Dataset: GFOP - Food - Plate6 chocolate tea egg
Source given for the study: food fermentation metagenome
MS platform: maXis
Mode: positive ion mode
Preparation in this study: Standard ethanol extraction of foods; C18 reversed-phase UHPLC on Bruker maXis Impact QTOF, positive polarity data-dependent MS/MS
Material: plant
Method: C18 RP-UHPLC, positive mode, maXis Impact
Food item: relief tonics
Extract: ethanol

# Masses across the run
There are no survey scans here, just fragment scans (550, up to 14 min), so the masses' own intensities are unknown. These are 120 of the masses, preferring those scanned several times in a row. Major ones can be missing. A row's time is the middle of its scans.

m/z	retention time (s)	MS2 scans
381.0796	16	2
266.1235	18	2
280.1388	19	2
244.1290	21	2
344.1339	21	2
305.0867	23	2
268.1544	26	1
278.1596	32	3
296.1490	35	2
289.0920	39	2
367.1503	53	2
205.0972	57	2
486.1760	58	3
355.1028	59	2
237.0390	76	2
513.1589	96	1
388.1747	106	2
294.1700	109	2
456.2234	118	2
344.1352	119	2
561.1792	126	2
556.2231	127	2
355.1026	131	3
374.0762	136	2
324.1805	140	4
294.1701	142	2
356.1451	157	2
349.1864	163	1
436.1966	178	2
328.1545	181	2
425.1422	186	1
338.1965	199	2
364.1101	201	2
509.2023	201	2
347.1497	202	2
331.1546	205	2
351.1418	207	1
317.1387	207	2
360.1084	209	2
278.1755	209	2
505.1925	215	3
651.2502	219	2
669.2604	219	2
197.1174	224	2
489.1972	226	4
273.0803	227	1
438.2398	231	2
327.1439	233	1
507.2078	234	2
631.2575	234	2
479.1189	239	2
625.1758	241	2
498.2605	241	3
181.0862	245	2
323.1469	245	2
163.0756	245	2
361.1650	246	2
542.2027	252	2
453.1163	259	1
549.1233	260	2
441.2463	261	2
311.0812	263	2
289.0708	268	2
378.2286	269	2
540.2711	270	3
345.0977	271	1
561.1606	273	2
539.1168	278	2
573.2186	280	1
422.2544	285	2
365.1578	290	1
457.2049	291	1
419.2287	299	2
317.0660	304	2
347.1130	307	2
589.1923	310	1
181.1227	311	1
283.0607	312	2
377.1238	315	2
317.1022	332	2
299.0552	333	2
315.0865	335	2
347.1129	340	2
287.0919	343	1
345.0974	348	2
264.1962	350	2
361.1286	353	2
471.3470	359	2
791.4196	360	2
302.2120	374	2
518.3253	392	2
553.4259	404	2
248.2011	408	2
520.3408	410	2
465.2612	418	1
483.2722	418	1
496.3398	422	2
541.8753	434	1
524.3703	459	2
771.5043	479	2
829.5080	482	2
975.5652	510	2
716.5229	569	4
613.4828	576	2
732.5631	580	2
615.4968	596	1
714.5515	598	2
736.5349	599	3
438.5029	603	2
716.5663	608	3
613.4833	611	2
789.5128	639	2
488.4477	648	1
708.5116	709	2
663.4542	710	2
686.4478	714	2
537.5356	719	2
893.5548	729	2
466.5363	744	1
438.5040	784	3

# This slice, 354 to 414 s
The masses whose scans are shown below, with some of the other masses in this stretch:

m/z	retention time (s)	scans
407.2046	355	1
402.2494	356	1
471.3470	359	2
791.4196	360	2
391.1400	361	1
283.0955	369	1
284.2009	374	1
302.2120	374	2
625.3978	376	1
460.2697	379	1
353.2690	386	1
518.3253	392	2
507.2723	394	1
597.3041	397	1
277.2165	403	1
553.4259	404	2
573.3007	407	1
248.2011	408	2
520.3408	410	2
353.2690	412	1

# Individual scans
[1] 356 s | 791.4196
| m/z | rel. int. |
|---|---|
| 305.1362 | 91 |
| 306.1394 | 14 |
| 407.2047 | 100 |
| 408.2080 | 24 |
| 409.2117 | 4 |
Composition C40H64NaO14+; not identified further. Estimated probability 0.99. Class: Prenol lipids.
Annotated peaks: 305.1362 = C15H22NaO5+ | 407.2047 = C20H32NaO7+

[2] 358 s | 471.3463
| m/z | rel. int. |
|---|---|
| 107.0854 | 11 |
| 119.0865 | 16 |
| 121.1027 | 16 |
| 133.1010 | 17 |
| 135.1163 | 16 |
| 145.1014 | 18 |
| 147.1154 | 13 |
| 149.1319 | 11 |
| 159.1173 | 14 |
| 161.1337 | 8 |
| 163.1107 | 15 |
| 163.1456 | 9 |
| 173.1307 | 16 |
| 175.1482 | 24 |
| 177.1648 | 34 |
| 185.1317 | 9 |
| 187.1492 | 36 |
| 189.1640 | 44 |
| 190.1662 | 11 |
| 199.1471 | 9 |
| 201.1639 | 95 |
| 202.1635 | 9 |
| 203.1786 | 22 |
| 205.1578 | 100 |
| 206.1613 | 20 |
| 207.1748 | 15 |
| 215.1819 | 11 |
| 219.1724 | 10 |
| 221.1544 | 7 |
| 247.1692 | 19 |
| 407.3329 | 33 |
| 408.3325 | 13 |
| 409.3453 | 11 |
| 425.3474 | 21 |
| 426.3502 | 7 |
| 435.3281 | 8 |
C30H47O4+; most likely C30H46O4 as [M+H]+. No structure assigned. Estimated probability 0.77.
Annotated peaks: 107.0854 = C8H11+ | 119.0865 = C9H11+ | 133.1010 = C10H13+ | 135.1163 = C10H15+ | 145.1014 = C11H13+ | 149.1319 = C11H17+ | 159.1173 = C12H15+ | 175.1482 = C13H19+ | 177.1648 = C13H21+ | 185.1317 = C14H17+ | 187.1492 = C14H19+ | 189.1640 = C14H21+ | 201.1639 = C15H21+ | 207.1748 = C14H23O+ | 221.1544 = C14H21O2+ | 247.1692 = C16H23O2+
Possible structures (probability): CC1(C)CCC2(C(=O)O)CCC3(C)C(=CCC4C5(C)CCC(=O)C(C)(CO)C5CCC43C)C2C1 as [M+H]+ 8% | C=C(C)C1CCC2(C(=O)O)CCC3(C)C(CCC4C5(C)CCC(=O)C(C)(C)C5C(O)CC43C)C12 as [M+H]+ 7% | Asiatic Acid, CC1CCC2(C(=O)O)CCC3(C)C(=CCC4C5(C)CC(O)C(O)C(C)(CO)C5CCC43C)C2C1C as [M+H-H2O]+ 3% | not listed 82%

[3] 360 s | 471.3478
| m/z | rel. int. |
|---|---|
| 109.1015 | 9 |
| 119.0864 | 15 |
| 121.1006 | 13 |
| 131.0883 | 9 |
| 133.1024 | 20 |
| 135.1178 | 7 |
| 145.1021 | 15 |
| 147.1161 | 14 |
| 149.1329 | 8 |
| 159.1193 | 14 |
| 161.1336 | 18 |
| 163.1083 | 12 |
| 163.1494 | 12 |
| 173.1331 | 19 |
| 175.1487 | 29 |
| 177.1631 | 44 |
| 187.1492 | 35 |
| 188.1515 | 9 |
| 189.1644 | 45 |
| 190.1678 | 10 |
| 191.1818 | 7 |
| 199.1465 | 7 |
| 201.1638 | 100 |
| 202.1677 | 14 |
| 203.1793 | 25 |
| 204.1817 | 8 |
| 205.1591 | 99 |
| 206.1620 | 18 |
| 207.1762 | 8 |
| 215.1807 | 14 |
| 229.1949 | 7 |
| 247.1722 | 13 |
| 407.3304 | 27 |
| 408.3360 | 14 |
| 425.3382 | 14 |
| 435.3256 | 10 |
C30H47O4+; most likely C30H46O4 as [M+H]+. No structure assigned. Estimated probability 0.93. Class: Prenol lipids.
Annotated peaks: 109.1015 = C8H13+ | 119.0864 = C9H11+ | 121.1006 = C9H13+ | 135.1178 = C10H15+ | 145.1021 = C11H13+ | 147.1161 = C11H15+ | 149.1329 = C11H17+ | 161.1336 = C12H17+ | 173.1331 = C13H17+ | 175.1487 = C13H19+ | 177.1631 = C13H21+ | 187.1492 = C14H19+ | 189.1644 = C14H21+ | 201.1638 = C15H21+ | 203.1793 = C15H23+ | 205.1591 = C14H21O+ | 215.1807 = C16H23+ | 229.1949 = C17H25+ | 407.3304 = C29H43O+ loss of CH2O2 + H2O | 435.3256 = C30H43O2+ loss of 2 H2O

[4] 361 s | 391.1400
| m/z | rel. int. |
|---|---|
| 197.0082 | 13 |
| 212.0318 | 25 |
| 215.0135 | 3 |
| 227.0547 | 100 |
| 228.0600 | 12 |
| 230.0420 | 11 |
C20H23O8+; most likely C20H22O8 as [M+H]+. No structure assigned. Estimated probability 0.70.
Annotated peaks: 197.0082 = C8H5O6+ loss of C12H18O2 | 212.0318 = C9H8O6+• | 227.0547 = C10H11O6+ loss of C10H12O2 | 230.0420 = C9H10O7+•

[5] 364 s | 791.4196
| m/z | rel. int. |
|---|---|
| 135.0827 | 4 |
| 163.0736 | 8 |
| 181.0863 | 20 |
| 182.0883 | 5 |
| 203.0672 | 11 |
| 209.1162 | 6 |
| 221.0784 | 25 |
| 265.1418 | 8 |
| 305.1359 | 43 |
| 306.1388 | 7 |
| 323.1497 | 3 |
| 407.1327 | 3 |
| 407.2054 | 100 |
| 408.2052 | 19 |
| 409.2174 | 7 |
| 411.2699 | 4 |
Composition C40H64NaO14+; not identified further. Estimated probability 0.99.
Annotated peaks: 163.0736 = C8H12NaO2+ | 181.0863 = C10H13O3+ | 203.0672 = C10H12NaO3+ | 221.0784 = C10H14NaO4+ | 265.1418 = C13H22NaO4+ | 305.1359 = C15H22NaO5+ | 407.2054 = C20H32NaO7+ | 409.2174 = C29H29O2+

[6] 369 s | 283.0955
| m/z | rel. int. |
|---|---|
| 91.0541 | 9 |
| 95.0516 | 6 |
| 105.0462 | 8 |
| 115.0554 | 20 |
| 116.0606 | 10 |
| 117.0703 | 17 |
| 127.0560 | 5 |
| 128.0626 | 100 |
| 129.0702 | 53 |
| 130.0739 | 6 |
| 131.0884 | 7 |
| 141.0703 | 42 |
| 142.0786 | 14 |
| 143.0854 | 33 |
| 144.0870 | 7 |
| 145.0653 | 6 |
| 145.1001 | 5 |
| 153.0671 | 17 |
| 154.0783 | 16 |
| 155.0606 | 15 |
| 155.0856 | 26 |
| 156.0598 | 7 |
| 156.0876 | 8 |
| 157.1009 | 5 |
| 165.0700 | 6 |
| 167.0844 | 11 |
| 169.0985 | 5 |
Formula candidates: C12H16ClN4O2+, score 0.11. By mass alone: 157.1009 C12H13+, 155.0856 C12H11+, 143.0854 C11H11+, 141.0703 C11H9+, 129.0702 C10H9+, 117.0703 C9H9+, 91.0541 C7H7+.

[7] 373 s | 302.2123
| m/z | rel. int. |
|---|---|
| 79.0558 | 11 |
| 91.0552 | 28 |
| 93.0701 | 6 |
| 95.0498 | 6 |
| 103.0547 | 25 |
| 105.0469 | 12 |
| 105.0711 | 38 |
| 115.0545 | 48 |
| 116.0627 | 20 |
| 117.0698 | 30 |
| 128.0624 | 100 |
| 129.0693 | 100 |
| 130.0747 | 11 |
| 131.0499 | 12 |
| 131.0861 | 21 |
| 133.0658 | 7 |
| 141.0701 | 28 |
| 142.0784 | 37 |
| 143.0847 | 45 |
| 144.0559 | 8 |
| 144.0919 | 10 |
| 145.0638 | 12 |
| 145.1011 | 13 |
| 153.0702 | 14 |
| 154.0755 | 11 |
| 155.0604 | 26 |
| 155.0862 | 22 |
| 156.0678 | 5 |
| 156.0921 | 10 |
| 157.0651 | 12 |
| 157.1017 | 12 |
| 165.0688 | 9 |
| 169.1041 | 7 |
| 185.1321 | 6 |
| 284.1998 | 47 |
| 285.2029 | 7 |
Composition C19H28NO2+; not identified further. Estimated probability 0.99.
Annotated peaks: 91.0552 = C7H7+ | 93.0701 = C7H9+ | 95.0498 = C6H7O+ | 103.0547 = C8H7+ loss of C11H21NO2 | 115.0545 = C9H7+ loss of C10H21NO2 | 116.0627 = C9H8+• | 117.0698 = C9H9+ loss of C10H19NO2 | 128.0624 = C10H8+• | 129.0693 = C10H9+ loss of C9H19NO2 | 131.0499 = C9H7O+ loss of C10H21NO | 131.0861 = C10H11+ loss of C9H17NO2 | 133.0658 = C9H9O+ loss of C10H19NO | 141.0701 = C11H9+ loss of C8H19NO2 | 142.0784 = C11H10+• | 145.1011 = C11H13+ loss of C8H15NO2 | 153.0702 = C12H9+ | 155.0862 = C12H11+ loss of C7H17NO2 | 157.0651 = C11H9O+ loss of C8H19NO | 157.1017 = C12H13+ loss of C7H15NO2 | 185.1321 = C14H17+ loss of C5H11NO2

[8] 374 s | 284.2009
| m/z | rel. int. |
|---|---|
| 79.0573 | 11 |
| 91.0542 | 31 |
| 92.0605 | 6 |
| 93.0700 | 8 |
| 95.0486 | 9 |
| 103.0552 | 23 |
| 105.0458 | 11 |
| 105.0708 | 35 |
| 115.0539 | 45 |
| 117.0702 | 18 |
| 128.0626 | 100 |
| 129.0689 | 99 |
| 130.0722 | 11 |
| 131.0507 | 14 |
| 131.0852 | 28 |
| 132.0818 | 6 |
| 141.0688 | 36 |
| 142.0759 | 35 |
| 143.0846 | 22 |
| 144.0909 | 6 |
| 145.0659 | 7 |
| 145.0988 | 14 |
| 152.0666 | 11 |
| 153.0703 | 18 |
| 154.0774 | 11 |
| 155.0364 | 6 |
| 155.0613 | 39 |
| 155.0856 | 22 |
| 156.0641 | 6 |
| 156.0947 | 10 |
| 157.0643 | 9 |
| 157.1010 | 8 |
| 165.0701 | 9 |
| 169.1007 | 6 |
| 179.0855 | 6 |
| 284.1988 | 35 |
Composition C19H26NO+; not identified further. Estimated probability 0.98.
Annotated peaks: 91.0542 = C7H7+ loss of C12H19NO | 93.0700 = C7H9+ loss of C12H17NO | 95.0486 = C6H7O+ loss of C13H19N | 103.0552 = C8H7+ loss of C11H19NO | 105.0708 = C8H9+ loss of C11H17NO | 115.0539 = C9H7+ loss of C10H19NO | 117.0702 = C9H9+ loss of C10H17NO | 128.0626 = C10H8+• | 131.0852 = C10H11+ loss of C9H15NO | 132.0818 = C9H10N+ loss of C10H16O | 145.0659 = C10H9O+ loss of C9H17N | 153.0703 = C12H9+ loss of C7H17NO | 154.0774 = C12H10+• | 155.0856 = C12H11+ loss of C7H15NO | 157.0643 = C11H9O+ loss of C8H17N | 157.1010 = C12H13+ loss of C7H13NO | 169.1007 = C13H13+ loss of C6H13NO | 284.1988 = precursor

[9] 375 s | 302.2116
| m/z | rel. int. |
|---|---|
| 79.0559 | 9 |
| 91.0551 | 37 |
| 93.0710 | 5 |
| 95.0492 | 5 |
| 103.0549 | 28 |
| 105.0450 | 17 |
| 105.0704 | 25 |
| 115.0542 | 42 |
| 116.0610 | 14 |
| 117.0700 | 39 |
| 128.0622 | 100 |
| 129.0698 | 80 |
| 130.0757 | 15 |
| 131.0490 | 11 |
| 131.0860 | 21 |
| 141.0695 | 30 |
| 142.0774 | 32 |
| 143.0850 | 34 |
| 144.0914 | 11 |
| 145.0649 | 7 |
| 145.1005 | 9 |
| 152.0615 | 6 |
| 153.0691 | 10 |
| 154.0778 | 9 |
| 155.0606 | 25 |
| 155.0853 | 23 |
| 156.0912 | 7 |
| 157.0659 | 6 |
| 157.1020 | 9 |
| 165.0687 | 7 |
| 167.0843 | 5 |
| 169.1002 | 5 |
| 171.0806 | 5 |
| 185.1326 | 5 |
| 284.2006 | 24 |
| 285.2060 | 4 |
C19H28NO2+; most likely C19H27NO2 as [M+H]+. No structure assigned. Estimated probability 0.82.
Annotated peaks: 91.0551 = C7H7+ | 95.0492 = C6H7O+ | 103.0549 = C8H7+ loss of C11H21NO2 | 105.0704 = C8H9+ loss of C11H19NO2 | 115.0542 = C9H7+ loss of C10H21NO2 | 117.0700 = C9H9+ loss of C10H19NO2 | 128.0622 = C10H8+• | 129.0698 = C10H9+ loss of C9H19NO2 | 131.0490 = C9H7O+ loss of C10H21NO | 131.0860 = C10H11+ loss of C9H17NO2 | 141.0695 = C11H9+ loss of C8H19NO2 | 142.0774 = C11H10+• | 143.0850 = C11H11+ loss of C8H17NO2 | 145.0649 = C10H9O+ loss of C9H19NO | 145.1005 = C11H13+ loss of C8H15NO2 | 153.0691 = C12H9+ | 155.0853 = C12H11+ loss of C7H17NO2 | 157.1020 = C12H13+ loss of C7H15NO2 | 171.0806 = C12H11O+ loss of C7H17NO | 185.1326 = C14H17+ loss of C5H11NO2 | 284.2006 = C19H26NO+ loss of H2O
Possible structures for C19H27NO2 [M+H]+ (probability): C#CC#CCC=CCCCCCC=CC(=O)NCC(C)(C)O 11% | not listed 89%

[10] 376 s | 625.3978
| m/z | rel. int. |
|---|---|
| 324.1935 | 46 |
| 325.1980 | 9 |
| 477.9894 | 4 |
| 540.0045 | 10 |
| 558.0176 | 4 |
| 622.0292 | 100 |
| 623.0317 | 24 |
Appears at about the same time as scan 9, and together they fit one molecule, C19H27NO2, as [M+H]+ there and [2M+Na]+ here. From this scan alone: Best ion formula, uncertain: C34H57O10+. The call may need more than this one scan. Much of the strong signal is not assigned to this ion.

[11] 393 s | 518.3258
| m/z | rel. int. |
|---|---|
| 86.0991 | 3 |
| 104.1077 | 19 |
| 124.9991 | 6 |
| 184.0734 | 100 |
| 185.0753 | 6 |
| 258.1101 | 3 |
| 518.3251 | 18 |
Level 3: LPC 18:3 | C26H48NO7P | [M+H]+. Double-bond position and branching are not determined.
Annotated peaks: 104.1077 = C5H14NO+ | 124.9991 = C2H6O4P+ | 184.0734 = C5H15NO4P+ | 518.3251 = precursor

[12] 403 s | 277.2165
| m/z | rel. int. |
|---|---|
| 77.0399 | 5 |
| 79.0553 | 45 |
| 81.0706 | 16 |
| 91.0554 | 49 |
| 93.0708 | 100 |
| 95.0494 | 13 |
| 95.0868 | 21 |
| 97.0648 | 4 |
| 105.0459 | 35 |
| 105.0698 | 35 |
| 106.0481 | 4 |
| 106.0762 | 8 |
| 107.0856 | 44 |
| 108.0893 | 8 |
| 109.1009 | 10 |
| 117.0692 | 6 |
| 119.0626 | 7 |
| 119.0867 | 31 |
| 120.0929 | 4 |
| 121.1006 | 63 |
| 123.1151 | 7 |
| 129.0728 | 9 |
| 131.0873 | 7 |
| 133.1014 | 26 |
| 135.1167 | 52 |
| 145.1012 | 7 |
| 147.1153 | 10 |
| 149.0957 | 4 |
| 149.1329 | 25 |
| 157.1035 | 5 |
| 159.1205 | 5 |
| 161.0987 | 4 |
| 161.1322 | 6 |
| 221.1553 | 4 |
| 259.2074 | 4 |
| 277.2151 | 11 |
Composition C18H29O2+; not identified further. Estimated probability 0.98. Class: Fatty Acyls. This scan alone may not settle the call.
Annotated peaks: 79.0553 = C6H7+ loss of C12H22O2 | 81.0706 = C6H9+ loss of C12H20O2 | 93.0708 = C7H9+ loss of C11H20O2 | 95.0494 = C6H7O+ loss of C12H22O | 97.0648 = C6H9O+ loss of C12H20O | 105.0698 = C8H9+ loss of C10H20O2 | 107.0856 = C8H11+ loss of C10H18O2 | 109.1009 = C8H13+ loss of C10H16O2 | 117.0692 = C9H9+ loss of C9H20O2 | 121.1006 = C9H13+ loss of C9H16O2 | 133.1014 = C10H13+ loss of C8H16O2 | 135.1167 = C10H15+ loss of C8H14O2 | 145.1012 = C11H13+ loss of C7H16O2 | 149.1329 = C11H17+ loss of C7H12O2 | 161.1322 = C12H17+ loss of C6H12O2 | 277.2151 = precursor

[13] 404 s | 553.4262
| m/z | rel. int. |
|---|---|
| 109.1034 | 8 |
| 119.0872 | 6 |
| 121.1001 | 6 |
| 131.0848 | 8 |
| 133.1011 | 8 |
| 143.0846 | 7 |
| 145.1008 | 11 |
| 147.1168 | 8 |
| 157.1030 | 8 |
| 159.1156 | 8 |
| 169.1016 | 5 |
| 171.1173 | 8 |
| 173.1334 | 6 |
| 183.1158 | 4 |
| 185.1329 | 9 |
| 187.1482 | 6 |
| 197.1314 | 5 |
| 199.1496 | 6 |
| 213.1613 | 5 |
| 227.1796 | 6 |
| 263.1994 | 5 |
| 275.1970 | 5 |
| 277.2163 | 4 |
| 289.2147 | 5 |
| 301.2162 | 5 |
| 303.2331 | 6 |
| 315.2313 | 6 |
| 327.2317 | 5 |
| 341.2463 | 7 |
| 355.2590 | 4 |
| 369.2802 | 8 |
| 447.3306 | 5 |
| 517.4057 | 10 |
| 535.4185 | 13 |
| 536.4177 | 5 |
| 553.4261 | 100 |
Best ion formula, uncertain: C36H57O4+.

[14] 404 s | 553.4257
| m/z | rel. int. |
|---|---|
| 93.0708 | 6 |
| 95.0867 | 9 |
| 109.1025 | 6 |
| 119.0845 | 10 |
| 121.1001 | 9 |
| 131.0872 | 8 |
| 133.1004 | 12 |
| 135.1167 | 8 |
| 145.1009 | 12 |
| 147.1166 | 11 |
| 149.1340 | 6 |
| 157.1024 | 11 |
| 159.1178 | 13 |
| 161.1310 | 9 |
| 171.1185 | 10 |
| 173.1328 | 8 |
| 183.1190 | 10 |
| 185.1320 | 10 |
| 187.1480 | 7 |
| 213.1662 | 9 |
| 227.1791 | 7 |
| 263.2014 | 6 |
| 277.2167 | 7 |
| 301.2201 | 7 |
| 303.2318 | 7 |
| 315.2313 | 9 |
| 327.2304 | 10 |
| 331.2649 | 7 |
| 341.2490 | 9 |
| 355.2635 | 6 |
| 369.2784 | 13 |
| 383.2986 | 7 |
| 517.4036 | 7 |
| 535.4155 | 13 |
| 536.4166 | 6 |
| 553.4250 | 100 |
Best ion formula, uncertain: C36H57O4+. Estimated probability 0.69.
Annotated peaks: 93.0708 = C7H9+ | 133.1004 = C10H13+ | 135.1167 = C10H15+ | 145.1009 = C11H13+ | 147.1166 = C11H15+ | 159.1178 = C12H15+ | 173.1328 = C13H17+ | 185.1320 = C14H17+ | 187.1480 = C14H19+ | 227.1791 = C17H23+ | 263.2014 = C17H27O2+ | 277.2167 = C18H29O2+ | 303.2318 = C20H31O2+ | 315.2313 = C21H31O2+ | 341.2490 = C23H33O2+ | 355.2635 = C24H35O2+ loss of C12H22O2 | 369.2784 = C25H37O2+ loss of C11H20O2 | 517.4036 = C36H53O2+ loss of 2 H2O | 535.4155 = C36H55O3+ loss of H2O | 553.4250 = precursor

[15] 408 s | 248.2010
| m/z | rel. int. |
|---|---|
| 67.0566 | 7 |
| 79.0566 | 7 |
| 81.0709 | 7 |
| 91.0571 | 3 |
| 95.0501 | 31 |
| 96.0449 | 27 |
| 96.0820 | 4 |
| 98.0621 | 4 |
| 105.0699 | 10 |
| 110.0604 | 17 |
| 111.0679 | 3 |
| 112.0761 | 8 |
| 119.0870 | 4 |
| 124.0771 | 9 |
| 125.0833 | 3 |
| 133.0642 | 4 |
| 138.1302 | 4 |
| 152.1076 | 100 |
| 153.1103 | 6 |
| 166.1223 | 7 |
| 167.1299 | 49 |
Likely the lipid FA 12:4 amide of isobutylamine (C16H25NO, [M+H]+). Estimated probability 0.87.
Annotated peaks: 81.0709 = C6H9+ loss of C10H17NO | 95.0501 = C6H7O+ loss of C10H19N | 96.0449 = C5H6NO+ loss of C11H20 | 105.0699 = C8H9+ loss of C8H17NO | 110.0604 = C6H8NO+ loss of C10H18 | 112.0761 = C6H10NO+ loss of C10H16 | 152.1076 = C9H14NO+ loss of C7H12 | 166.1223 = C10H16NO+ loss of C6H10

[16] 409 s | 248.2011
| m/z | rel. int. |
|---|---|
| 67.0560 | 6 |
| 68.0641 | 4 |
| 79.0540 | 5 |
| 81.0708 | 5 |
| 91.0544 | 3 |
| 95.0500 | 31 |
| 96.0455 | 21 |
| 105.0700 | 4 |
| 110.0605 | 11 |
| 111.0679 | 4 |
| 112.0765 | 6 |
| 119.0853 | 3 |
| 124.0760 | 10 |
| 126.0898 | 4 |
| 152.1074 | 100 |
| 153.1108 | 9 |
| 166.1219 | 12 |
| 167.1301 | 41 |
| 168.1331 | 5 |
Likely the lipid FA 12:4 amide of isobutylamine (C16H25NO, [M+H]+). Estimated probability 0.87.
Annotated peaks: 79.0540 = C6H7+ loss of C10H19NO | 81.0708 = C6H9+ loss of C10H17NO | 95.0500 = C6H7O+ loss of C10H19N | 96.0455 = C5H6NO+ loss of C11H20 | 110.0605 = C6H8NO+ loss of C10H18 | 112.0765 = C6H10NO+ loss of C10H16 | 124.0760 = C7H10NO+ loss of C9H16 | 152.1074 = C9H14NO+ loss of C7H12 | 166.1219 = C10H16NO+ loss of C6H10

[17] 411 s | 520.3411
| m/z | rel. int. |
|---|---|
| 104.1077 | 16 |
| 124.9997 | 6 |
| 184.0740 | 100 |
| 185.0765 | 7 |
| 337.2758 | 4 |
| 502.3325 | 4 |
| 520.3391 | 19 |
Lipid: LPC 18:2 (C26H50NO7P, [M+H]+).
Annotated peaks: 104.1077 = C5H14NO+ | 124.9997 = C2H6O4P+ | 184.0740 = C5H15NO4P+ | 520.3391 = precursor

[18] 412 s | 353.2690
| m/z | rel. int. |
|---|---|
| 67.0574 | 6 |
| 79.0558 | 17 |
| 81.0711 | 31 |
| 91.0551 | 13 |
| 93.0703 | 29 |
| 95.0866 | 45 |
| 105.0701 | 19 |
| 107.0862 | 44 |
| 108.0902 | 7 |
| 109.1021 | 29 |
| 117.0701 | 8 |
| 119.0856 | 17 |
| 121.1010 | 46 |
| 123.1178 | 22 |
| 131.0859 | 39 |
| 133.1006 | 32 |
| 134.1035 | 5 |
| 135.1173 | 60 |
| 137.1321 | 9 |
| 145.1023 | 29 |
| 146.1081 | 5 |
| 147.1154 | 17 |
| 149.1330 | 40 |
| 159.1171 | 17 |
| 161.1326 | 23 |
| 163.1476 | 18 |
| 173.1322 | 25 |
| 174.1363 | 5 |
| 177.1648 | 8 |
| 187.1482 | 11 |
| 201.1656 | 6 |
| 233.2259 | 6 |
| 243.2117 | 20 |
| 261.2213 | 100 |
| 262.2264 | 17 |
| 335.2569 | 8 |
Composition C21H37O4+; not identified further. Estimated probability 1.00. Class: Fatty Acyls.
Annotated peaks: 91.0551 = C7H7+ | 93.0703 = C7H9+ | 95.0866 = C7H11+ | 105.0701 = C8H9+ | 107.0862 = C8H11+ | 109.1021 = C8H13+ | 117.0701 = C9H9+ | 119.0856 = C9H11+ | 121.1010 = C9H13+ | 123.1178 = C9H15+ | 131.0859 = C10H11+ | 133.1006 = C10H13+ | 135.1173 = C10H15+ | 137.1321 = C10H17+ | 145.1023 = C11H13+ | 149.1330 = C11H17+ | 159.1171 = C12H15+ | 161.1326 = C12H17+ loss of C9H20O4 | 163.1476 = C12H19+ loss of C9H18O4 | 173.1322 = C13H17+ | 177.1648 = C13H21+ loss of C8H16O4 | 187.1482 = C14H19+ | 233.2259 = C17H29+ loss of C4H8O4 | 243.2117 = C18H27+ | 261.2213 = C18H29O+ loss of C3H8O3

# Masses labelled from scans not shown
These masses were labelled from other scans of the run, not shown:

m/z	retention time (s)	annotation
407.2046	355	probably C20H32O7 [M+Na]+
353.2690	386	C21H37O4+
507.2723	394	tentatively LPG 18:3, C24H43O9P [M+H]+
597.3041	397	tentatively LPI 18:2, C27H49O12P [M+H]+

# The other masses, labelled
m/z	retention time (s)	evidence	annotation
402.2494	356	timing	probably [M+NH4]+ of the molecule that gives 407.2046 (C20H32O7)
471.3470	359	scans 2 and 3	probably C30H46O4 [M+H]+
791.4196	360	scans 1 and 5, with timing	probably [2M+Na]+ of the molecule that gives 407.2046 (C20H32O7)
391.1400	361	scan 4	probably C20H22O8 [M+H]+
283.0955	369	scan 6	unlabelled
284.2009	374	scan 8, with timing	probably [M+H-H2O]+ of the molecule that gives 302.2120 (C19H27NO2)
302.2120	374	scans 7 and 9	probably C19H27NO2 [M+H]+
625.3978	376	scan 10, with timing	tentatively C34H57O10+ (the spectrum may be mixed), though it may just be [2M+Na]+ of the molecule that gives 302.2120 (C19H27NO2)
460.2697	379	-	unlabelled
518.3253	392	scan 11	LPC 18:3, C26H48NO7P [M+H]+
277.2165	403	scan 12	probably C18H29O2+
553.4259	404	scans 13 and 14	tentatively C36H57O4+
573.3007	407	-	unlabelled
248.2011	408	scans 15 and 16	likely FA 12:4 amide of isobutylamine, C16H25NO [M+H]+
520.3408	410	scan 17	LPC 18:2, C26H50NO7P [M+H]+
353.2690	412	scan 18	C21H37O4+

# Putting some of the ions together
- At 355 s, 3 masses probably come from one molecule, C20H32O7: 407.2046 [M+Na]+, 402.2494 [M+NH4]+ and 791.4196 [2M+Na]+.
- At 374 s, 2 masses probably come from one molecule, C19H27NO2: 302.2120 [M+H]+ and 284.2009 [M+H-H2O]+.